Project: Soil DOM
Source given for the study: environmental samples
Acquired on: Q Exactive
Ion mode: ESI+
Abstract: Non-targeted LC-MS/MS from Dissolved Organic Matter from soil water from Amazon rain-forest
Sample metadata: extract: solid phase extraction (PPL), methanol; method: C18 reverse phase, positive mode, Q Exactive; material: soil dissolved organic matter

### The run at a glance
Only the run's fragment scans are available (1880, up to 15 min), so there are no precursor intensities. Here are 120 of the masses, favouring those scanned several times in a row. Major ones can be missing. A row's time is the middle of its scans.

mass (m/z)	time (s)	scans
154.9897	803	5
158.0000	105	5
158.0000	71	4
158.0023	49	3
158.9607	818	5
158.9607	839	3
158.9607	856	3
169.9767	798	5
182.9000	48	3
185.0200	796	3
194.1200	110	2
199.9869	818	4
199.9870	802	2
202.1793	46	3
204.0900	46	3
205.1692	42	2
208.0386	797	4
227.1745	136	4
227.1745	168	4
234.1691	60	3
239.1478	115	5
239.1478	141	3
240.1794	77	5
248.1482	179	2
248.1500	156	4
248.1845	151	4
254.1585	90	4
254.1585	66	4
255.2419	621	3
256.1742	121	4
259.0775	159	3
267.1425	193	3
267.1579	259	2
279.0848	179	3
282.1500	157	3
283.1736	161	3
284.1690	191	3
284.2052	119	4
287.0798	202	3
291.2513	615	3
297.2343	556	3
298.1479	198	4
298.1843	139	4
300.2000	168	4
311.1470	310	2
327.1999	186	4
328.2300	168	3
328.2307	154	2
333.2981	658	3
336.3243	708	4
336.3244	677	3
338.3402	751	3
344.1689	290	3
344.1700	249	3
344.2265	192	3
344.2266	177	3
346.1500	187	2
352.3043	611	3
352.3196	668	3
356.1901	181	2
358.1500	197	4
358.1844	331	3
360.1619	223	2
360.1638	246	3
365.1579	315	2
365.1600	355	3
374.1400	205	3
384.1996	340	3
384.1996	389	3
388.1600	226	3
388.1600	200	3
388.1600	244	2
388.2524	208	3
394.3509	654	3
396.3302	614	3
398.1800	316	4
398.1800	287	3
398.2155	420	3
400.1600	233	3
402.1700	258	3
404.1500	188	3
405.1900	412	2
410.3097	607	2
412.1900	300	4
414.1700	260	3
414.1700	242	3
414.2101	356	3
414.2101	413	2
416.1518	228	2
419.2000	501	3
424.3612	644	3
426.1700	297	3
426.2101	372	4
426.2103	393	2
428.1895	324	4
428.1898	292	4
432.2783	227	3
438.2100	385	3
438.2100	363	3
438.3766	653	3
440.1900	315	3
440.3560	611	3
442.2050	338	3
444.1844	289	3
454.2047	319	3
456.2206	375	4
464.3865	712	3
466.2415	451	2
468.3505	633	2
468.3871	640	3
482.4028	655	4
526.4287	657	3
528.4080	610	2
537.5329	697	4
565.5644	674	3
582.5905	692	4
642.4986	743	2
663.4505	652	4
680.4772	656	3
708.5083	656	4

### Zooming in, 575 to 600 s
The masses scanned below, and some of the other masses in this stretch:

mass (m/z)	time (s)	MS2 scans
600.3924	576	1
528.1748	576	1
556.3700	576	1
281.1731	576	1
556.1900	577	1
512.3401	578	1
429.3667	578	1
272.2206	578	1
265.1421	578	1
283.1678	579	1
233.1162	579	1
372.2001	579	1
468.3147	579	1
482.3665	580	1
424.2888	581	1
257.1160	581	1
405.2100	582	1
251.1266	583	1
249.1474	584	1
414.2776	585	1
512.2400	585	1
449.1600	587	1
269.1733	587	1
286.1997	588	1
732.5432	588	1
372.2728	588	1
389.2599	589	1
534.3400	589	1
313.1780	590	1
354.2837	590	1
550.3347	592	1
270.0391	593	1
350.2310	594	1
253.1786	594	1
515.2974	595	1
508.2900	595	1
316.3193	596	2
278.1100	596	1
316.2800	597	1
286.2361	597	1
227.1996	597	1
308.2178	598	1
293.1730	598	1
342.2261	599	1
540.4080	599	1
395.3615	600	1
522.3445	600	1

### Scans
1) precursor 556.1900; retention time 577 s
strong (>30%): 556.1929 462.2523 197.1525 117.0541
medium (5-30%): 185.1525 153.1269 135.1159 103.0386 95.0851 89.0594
Fragments with one fitting formula: 153.1269 C10H17O+, 135.1159 C10H15+, 117.0541 C5H9O3+, 103.0386 C4H7O3+, 95.0851 C7H11+, 89.0594 C4H9O2+.

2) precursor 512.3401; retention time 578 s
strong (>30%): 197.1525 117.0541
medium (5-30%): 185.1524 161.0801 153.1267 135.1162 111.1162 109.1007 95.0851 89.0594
Best ion formula, uncertain: C24H50NO10+. Estimated probability 0.56.
Fragment ions: 89.0594 C4H9O2+ | 95.0851 C7H11+ | 109.1007 C8H13+ | 111.1162 C8H15+ | 117.0541 C5H9O3+ | 135.1162 C10H15+ | 153.1267 C10H17O+ | 161.0801 C7H13O4+ | 185.1524 C11H21O2+ | 197.1525 C12H21O2+

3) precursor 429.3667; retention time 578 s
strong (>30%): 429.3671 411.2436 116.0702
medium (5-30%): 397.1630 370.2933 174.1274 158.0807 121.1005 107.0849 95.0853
Precursor loses C3H9N to 370.2933. Fragments with one fitting formula: 174.1274 C12H16N+, 158.0807 C7H12NO3+, 121.1005 C9H13+, 116.0702 C5H10NO2+, 107.0849 C8H11+, 95.0853 C7H11+.

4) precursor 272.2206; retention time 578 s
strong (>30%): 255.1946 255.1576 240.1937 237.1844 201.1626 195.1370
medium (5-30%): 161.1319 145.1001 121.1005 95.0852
C15H30NO3+; most likely C15H26O3 as [M+NH4]+. No structure assigned. Estimated probability 0.94.
Fragment ions: 95.0852 C7H11+ | 121.1005 C9H13+ | 145.1001 C11H13+ | 161.1319 C12H17+ | 195.1370 C12H19O2+ | 201.1626 C15H21+ | 237.1844 C15H25O2+ | 255.1946 C15H27O3+

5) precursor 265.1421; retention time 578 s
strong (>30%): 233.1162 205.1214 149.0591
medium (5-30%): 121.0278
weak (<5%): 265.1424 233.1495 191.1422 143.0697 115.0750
Ion formula C15H21O4+; adduct and structure open. Estimated probability 1.00. Likely class: Organooxygen compounds.
Fragment ions: 121.0278 C7H5O2+ | 149.0591 C9H9O2+ | 205.1214 C13H17O2+ | 233.1162 C14H17O3+ | 265.1424 precursor

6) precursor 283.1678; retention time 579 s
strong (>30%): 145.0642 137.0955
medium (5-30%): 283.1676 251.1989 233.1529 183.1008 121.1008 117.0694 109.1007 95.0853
C19H23O2+; most likely C19H22O2 as [M+H]+. No structure assigned. Estimated probability 0.87.
Fragment ions: 95.0853 C7H11+ | 109.1007 C8H13+ | 117.0694 C9H9+ | 121.1008 C9H13+ | 137.0955 C9H13O+ | 145.0642 C10H9O+ | 233.1529 C15H21O2+ | 283.1676 precursor

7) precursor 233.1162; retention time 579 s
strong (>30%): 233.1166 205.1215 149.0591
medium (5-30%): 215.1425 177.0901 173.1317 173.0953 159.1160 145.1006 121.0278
Ion formula C14H17O3+; adduct and structure open. Estimated probability 1.00. Likely class: Organooxygen compounds.
Fragment ions: 121.0278 C7H5O2+ | 145.1006 C11H13+ | 149.0591 C9H9O2+ | 159.1160 C12H15+ | 173.0953 C12H13O+ | 177.0901 C11H13O2+ | 205.1215 C13H17O2+ | 233.1166 precursor

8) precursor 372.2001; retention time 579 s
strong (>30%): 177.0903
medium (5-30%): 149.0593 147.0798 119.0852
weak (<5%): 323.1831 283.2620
Best ion formula, uncertain: C18H30NO7+. This ion alone may not settle the call. Estimated probability 0.63.
Fragment ions: 119.0852 C9H11+ | 147.0798 C10H11O+ | 149.0593 C9H9O2+ | 177.0903 C11H13O2+

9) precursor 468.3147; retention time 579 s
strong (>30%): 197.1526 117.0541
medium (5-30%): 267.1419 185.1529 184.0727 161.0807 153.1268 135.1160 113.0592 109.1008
C22H46NO9+; most likely C22H42O9 as [M+NH4]+. No structure assigned. Estimated probability 0.99.
Fragment ions: 109.1008 C8H13+ | 113.0592 C6H9O2+ | 117.0541 C5H9O3+ | 135.1160 C10H15+ | 153.1268 C10H17O+ | 161.0807 C7H13O4+ | 185.1529 C11H21O2+ | 197.1526 C12H21O2+ | 267.1419 C11H23O7+

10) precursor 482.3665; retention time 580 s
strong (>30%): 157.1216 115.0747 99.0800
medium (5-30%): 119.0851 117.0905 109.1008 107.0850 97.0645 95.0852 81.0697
C24H52NO8+; most likely C24H48O8 as [M+NH4]+. No structure assigned. Estimated probability 0.90.
Fragment ions: 81.0697 C6H9+ | 95.0852 C7H11+ | 97.0645 C6H9O+ | 99.0800 C6H11O+ | 107.0850 C8H11+ | 109.1008 C8H13+ | 115.0747 C6H11O2+ | 117.0905 C6H13O2+ | 119.0851 C9H11+ | 157.1216 C9H17O2+

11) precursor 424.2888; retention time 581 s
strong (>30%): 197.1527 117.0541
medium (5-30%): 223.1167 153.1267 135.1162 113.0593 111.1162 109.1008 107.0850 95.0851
Tentative formulas, best first: C20H42NO8+, score 0.82. If right, neutral C20H38O8, [M+NH4]+. Under C20H42NO8+: assigned ions: 223.1167 C9H19O6+, 197.1527 C12H21O2+, 153.1267 C10H17O+, 135.1162 C10H15+, 117.0541 C5H9O3+, 113.0593 C6H9O2+, 111.1162 C8H15+, 109.1008 C8H13+, 107.0850 C8H11+, 95.0851 C7H11+.

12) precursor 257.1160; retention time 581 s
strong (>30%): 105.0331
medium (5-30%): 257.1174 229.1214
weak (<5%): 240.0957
Ion formula C16H17O3+; adduct and structure open. Estimated probability 0.99.
Fragment ions: 105.0331 C7H5O+ | 229.1214 C15H17O2+ | 257.1174 precursor

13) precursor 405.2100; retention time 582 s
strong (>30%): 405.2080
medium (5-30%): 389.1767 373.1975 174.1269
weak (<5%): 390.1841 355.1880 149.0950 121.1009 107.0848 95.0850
Fragments with one fitting formula: 174.1269 C12H16N+, 121.1009 C9H13+, 107.0848 C8H11+, 95.0850 C7H11+.

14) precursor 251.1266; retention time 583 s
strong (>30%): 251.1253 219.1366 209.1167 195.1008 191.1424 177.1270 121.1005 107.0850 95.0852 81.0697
Ion formula C14H19O4+; adduct and structure open. Estimated probability 1.00.
Fragment ions: 81.0697 C6H9+ | 95.0852 C7H11+ | 107.0850 C8H11+ | 121.1005 C9H13+ | 177.1270 C12H17O+ | 195.1008 C11H15O3+ | 209.1167 C12H17O3+ | 251.1253 precursor

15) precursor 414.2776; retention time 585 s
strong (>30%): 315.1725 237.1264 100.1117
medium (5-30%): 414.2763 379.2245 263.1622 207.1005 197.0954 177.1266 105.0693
C29H36NO+; most likely C29H35NO as [M+H]+. No structure assigned. Estimated probability 0.93.
Fragment ions: 100.1117 C6H14N+ | 105.0693 C8H9+ | 177.1266 C12H17O+ | 197.0954 C14H13O+ | 237.1264 C17H17O+ | 315.1725 C23H23O+ | 414.2763 precursor

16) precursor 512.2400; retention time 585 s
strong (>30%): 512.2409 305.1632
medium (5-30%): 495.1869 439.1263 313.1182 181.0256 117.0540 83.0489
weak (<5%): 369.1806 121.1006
Fragments with one fitting formula: 117.0540 C5H9O3+, 83.0489 C5H7O+.

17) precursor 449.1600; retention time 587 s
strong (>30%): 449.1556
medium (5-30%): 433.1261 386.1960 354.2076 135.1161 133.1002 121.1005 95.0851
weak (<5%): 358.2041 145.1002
Tentative formulas, best first: C26H26ClN2O3+, score 0.18. Fragments with one fitting formula: 145.1002 C11H13+, 135.1161 C10H15+, 133.1002 C10H13+, 121.1005 C9H13+, 95.0851 C7H11+.

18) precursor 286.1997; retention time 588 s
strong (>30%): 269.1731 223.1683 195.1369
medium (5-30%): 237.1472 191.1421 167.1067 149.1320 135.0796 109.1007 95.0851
Ion formula C15H28NO4+; adduct and structure open. Estimated probability 1.00.
Fragment ions: 95.0851 C7H11+ | 109.1007 C8H13+ | 135.0796 C9H11O+ | 149.1320 C11H17+ | 167.1067 C10H15O2+ | 191.1421 C13H19O+ | 195.1369 C12H19O2+ | 223.1683 C14H23O2+ | 237.1472 C14H21O3+ | 269.1731 C15H25O4+

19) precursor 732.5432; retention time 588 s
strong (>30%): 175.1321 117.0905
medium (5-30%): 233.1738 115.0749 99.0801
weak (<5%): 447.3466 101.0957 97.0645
[M+NH4]+ of C36H74O13, probably PPG (12), CC(O)COC(C)COC(C)COC(C)COC(C)COC(C)COC(C)COC(C)COC(C)COC(C)COC(C)COC(C)CO. Estimated probability 0.89.
Fragment ions: 99.0801 C6H11O+ | 115.0749 C6H11O2+ | 117.0905 C6H13O2+ | 175.1321 C9H19O3+ | 233.1738 C12H25O4+
Candidates for C36H74O13 [M+NH4]+, with the chance of each: PPG (12), CC(O)COC(C)COC(C)COC(C)COC(C)COC(C)COC(C)COC(C)COC(C)COC(C)COC(C)COC(C)CO: 89% | other: 11%

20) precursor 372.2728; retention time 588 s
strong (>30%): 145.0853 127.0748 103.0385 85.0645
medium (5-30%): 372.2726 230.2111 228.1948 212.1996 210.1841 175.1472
Ion formula C20H38NO5+; adduct and structure open. Estimated probability 0.93.
Fragment ions: 85.0645 C5H9O+ | 103.0385 C4H7O3+ | 127.0748 C7H11O2+ | 145.0853 C7H13O3+ | 175.1472 C13H19+ | 210.1841 C13H24NO+ | 212.1996 C13H26NO+ | 228.1948 C13H26NO2+ | 230.2111 C13H28NO2+ | 372.2726 precursor

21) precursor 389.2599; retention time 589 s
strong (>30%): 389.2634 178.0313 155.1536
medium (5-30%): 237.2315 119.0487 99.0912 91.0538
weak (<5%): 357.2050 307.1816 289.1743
Tentative formulas, best first: C23H37N2OS+, score 0.67. If right, neutral C23H36N2OS, [M+H]+. Under C23H37N2OS+: peaks explained: 307.1816 C17H27N2OS+, 237.2315 C15H29N2+, 178.0313 C9H8NOS+, 155.1536 C9H19N2+, 119.0487 C8H7O+, 99.0912 C5H11N2+, 91.0538 C7H7+.

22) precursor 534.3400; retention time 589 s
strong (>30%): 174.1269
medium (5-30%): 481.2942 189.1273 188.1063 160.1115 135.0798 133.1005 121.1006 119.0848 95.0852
Best ion formula, uncertain: C30H48NO7+. Estimated probability 0.81.
Fragment ions: 95.0852 C7H11+ | 119.0848 C9H11+ | 121.1006 C9H13+ | 133.1005 C10H13+ | 135.0798 C9H11O+ | 160.1115 C11H14N+ | 174.1269 C12H16N+ | 188.1063 C12H14NO+ | 189.1273 C13H17O+ | 481.2942 C30H41O5+

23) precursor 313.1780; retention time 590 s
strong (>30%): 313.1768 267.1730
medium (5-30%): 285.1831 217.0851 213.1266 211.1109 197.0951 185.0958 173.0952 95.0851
Ion formula C20H25O3+; adduct and structure open. Estimated probability 0.99.
Fragment ions: 95.0851 C7H11+ | 173.0952 C12H13O+ | 185.0958 C13H13O+ | 197.0951 C14H13O+ | 211.1109 C15H15O+ | 213.1266 C15H17O+ | 217.0851 C13H13O3+ | 267.1730 C19H23O+ | 285.1831 C19H25O2+ | 313.1768 precursor

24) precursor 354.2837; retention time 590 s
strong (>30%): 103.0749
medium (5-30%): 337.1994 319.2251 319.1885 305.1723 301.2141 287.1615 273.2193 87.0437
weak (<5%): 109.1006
Fragments with one fitting formula: 103.0749 C5H11O2+, 87.0437 C4H7O2+.

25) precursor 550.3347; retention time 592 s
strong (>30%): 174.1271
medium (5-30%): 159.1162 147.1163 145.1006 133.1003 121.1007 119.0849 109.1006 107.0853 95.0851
Best ion formula, uncertain: C30H48NO8+. Estimated probability 0.81.
Fragment ions: 95.0851 C7H11+ | 107.0853 C8H11+ | 109.1006 C8H13+ | 119.0849 C9H11+ | 121.1007 C9H13+ | 133.1003 C10H13+ | 145.1006 C11H13+ | 147.1163 C11H15+ | 159.1162 C12H15+ | 174.1271 C12H16N+

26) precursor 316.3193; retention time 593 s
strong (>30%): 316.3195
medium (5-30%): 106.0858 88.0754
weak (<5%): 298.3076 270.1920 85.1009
Ion formula C19H42NO2+; adduct and structure open. Estimated probability 1.00.
Fragment ions: 85.1009 C6H13+ | 316.3195 precursor

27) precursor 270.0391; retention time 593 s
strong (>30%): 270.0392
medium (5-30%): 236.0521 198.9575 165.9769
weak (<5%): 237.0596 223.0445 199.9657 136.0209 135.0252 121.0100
C15H12NS2+; most likely C15H11NS2 as [M+H]+. No structure assigned. Estimated probability 0.86. Likely class: Benzothiazoles.
Fragment ions: 121.0100 C7H5S+ | 135.0252 C8H7S+ | 136.0209 C7H6NS+ | 165.9769 C7H4NS2+ | 223.0445 C14H9NS+• | 236.0521 C15H10NS+ | 237.0596 C15H11NS+• | 270.0392 precursor

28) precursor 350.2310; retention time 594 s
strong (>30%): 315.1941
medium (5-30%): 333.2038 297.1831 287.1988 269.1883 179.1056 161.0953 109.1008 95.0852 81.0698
C20H32NO4+; most likely C20H28O4 as [M+NH4]+. No structure assigned. Estimated probability 0.95.
Fragment ions: 81.0698 C6H9+ | 95.0852 C7H11+ | 109.1008 C8H13+ | 161.0953 C11H13O+ | 179.1056 C11H15O2+ | 269.1883 C19H25O+ | 287.1988 C19H27O2+ | 297.1831 C20H25O2+ | 315.1941 C20H27O3+ | 333.2038 C20H29O4+

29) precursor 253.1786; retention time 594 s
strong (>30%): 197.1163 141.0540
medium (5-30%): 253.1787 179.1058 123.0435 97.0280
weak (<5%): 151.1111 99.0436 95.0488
C15H25O3+; most likely C15H24O3 as [M+H]+. No structure assigned. Estimated probability 0.93.
Fragment ions: 97.0280 C5H5O2+ | 123.0435 C7H7O2+ | 141.0540 C7H9O3+ | 179.1058 C11H15O2+ | 197.1163 C11H17O3+ | 253.1787 precursor
Candidates for C15H24O3 [M+H]+, with the chance of each: 5,7-ditert-butyl-8-oxabicyclo[3.2.1]octane-3,6-dione, CC(C)(C)C1C(=O)C2(C(C)(C)C)CC(=O)CC1O2: 9% | CC(C)(C)CC(=O)C=CC=CC(=O)OC(C)(C)C (in silico): 4% | other: 87%

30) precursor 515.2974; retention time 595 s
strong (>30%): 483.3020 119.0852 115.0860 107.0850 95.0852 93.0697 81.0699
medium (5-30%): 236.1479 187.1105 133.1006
Best ion formula, uncertain: C30H43O7+. Estimated probability 0.67.
Fragment ions: 81.0699 C6H9+ | 93.0697 C7H9+ | 95.0852 C7H11+ | 107.0850 C8H11+ | 119.0852 C9H11+ | 133.1006 C10H13+ | 187.1105 C13H15O+

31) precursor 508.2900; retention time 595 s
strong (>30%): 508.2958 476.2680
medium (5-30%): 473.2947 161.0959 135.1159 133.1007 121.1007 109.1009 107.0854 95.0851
Fragments with one fitting formula: 135.1159 C10H15+, 133.1007 C10H13+, 121.1007 C9H13+, 109.1009 C8H13+, 107.0854 C8H11+, 95.0851 C7H11+.

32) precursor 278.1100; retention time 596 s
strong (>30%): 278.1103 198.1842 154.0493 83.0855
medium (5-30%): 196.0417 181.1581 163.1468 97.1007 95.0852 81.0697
Best ion formula, uncertain: C12H25BrNO+. This scan alone may not settle the call. Estimated probability 0.69.
Fragment ions: 81.0697 C6H9+ | 83.0855 C6H11+ | 95.0852 C7H11+ | 97.1007 C7H13+ | 198.1842 C12H24NO+ | 278.1103 precursor
Candidates for C12H24BrNO [M+H]+, with the chance of each: 12-bromododecanamide, NC(=O)CCCCCCCCCCCBr: 24% | other: 76%

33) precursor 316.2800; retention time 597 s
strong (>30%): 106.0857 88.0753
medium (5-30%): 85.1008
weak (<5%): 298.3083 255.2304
Fragments with one fitting formula: 106.0857 C4H12NO2+, 88.0753 C4H10NO+, 85.1008 C6H13+.

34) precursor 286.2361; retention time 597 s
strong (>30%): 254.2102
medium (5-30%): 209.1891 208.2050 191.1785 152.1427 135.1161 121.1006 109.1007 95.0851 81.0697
C16H32NO3+; most likely C16H31NO3 as [M+H]+. No structure assigned. Estimated probability 0.99.
Fragment ions: 81.0697 C6H9+ | 95.0851 C7H11+ | 109.1007 C8H13+ | 121.1006 C9H13+ | 135.1161 C10H15+ | 152.1427 C10H18N+ | 191.1785 C14H23+ | 208.2050 C14H26N+ | 209.1891 C14H25O+ | 254.2102 C15H28NO2+

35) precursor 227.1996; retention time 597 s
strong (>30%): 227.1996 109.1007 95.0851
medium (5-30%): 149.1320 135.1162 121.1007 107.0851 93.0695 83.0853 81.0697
Ion formula C14H27O2+; adduct and structure open. Estimated probability 1.00.
Fragment ions: 81.0697 C6H9+ | 83.0853 C6H11+ | 93.0695 C7H9+ | 95.0851 C7H11+ | 107.0851 C8H11+ | 109.1007 C8H13+ | 121.1007 C9H13+ | 149.1320 C11H17+ | 227.1996 precursor

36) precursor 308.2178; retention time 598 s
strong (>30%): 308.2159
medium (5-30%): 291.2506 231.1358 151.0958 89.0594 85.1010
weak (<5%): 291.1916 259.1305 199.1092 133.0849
Comes out with scan 34, and the two masses fit one molecule, C16H31NO3, as [M+H]+ there and [M+Na]+ here. Without that clue: Precursor loses NH3 to 291.1916. Fragments with one fitting formula: 151.0958 C6H15O4+, 89.0594 C4H9O2+, 85.1010 C6H13+.

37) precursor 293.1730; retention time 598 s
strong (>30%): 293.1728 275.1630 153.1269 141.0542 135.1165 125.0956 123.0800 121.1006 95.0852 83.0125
Ion formula C17H25O4+; adduct and structure open. Estimated probability 0.98.
Fragment ions: 83.0125 C4H3O2+ | 95.0852 C7H11+ | 121.1006 C9H13+ | 123.0800 C8H11O+ | 125.0956 C8H13O+ | 135.1165 C10H15+ | 141.0542 C7H9O3+ | 153.1269 C10H17O+ | 275.1630 C17H23O3+ | 293.1728 precursor

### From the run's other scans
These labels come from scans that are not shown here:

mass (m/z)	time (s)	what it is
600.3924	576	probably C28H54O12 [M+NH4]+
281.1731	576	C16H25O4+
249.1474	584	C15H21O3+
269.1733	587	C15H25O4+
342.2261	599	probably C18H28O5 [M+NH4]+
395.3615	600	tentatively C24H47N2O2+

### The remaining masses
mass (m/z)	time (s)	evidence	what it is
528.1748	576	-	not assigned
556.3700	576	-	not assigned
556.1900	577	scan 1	not assigned
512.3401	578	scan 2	tentatively C24H50NO10+
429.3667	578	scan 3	not assigned
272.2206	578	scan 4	probably C15H26O3 [M+NH4]+
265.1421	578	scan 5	C15H21O4+
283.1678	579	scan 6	probably C19H22O2 [M+H]+
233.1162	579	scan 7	C14H17O3+
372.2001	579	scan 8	tentatively C18H30NO7+
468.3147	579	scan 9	probably C22H42O9 [M+NH4]+
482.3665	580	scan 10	probably C24H48O8 [M+NH4]+
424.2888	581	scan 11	not assigned
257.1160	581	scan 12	C16H17O3+
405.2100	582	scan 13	not assigned
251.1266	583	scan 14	C14H19O4+
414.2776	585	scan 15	probably C29H35NO [M+H]+
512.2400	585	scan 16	not assigned
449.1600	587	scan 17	not assigned
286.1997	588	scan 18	C15H28NO4+
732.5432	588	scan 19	likely PPG (12), C36H74O13 [M+NH4]+, usually a lab contaminant
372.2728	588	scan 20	C20H38NO5+
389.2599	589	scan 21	not assigned
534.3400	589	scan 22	tentatively C30H48NO7+
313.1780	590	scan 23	C20H25O3+
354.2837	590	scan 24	not assigned
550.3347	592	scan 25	tentatively C30H48NO8+
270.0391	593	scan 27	probably C15H11NS2 [M+H]+
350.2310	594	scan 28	probably C20H28O4 [M+NH4]+
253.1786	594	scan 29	probably C15H24O3 [M+H]+
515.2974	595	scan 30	tentatively C30H43O7+
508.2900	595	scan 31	not assigned
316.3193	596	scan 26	C19H42NO2+
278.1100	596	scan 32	tentatively C12H25BrNO+
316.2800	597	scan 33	not assigned
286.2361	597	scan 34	probably C16H31NO3 [M+H]+
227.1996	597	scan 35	C14H27O2+
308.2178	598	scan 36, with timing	probably [M+Na]+ of the molecule that gives 286.2361 (C16H31NO3)
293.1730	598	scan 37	C17H25O4+
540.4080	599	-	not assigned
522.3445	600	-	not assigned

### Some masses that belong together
- At 597 s, 2 masses probably come from one molecule, C16H31NO3: 286.2361 [M+H]+ and 308.2178 [M+Na]+.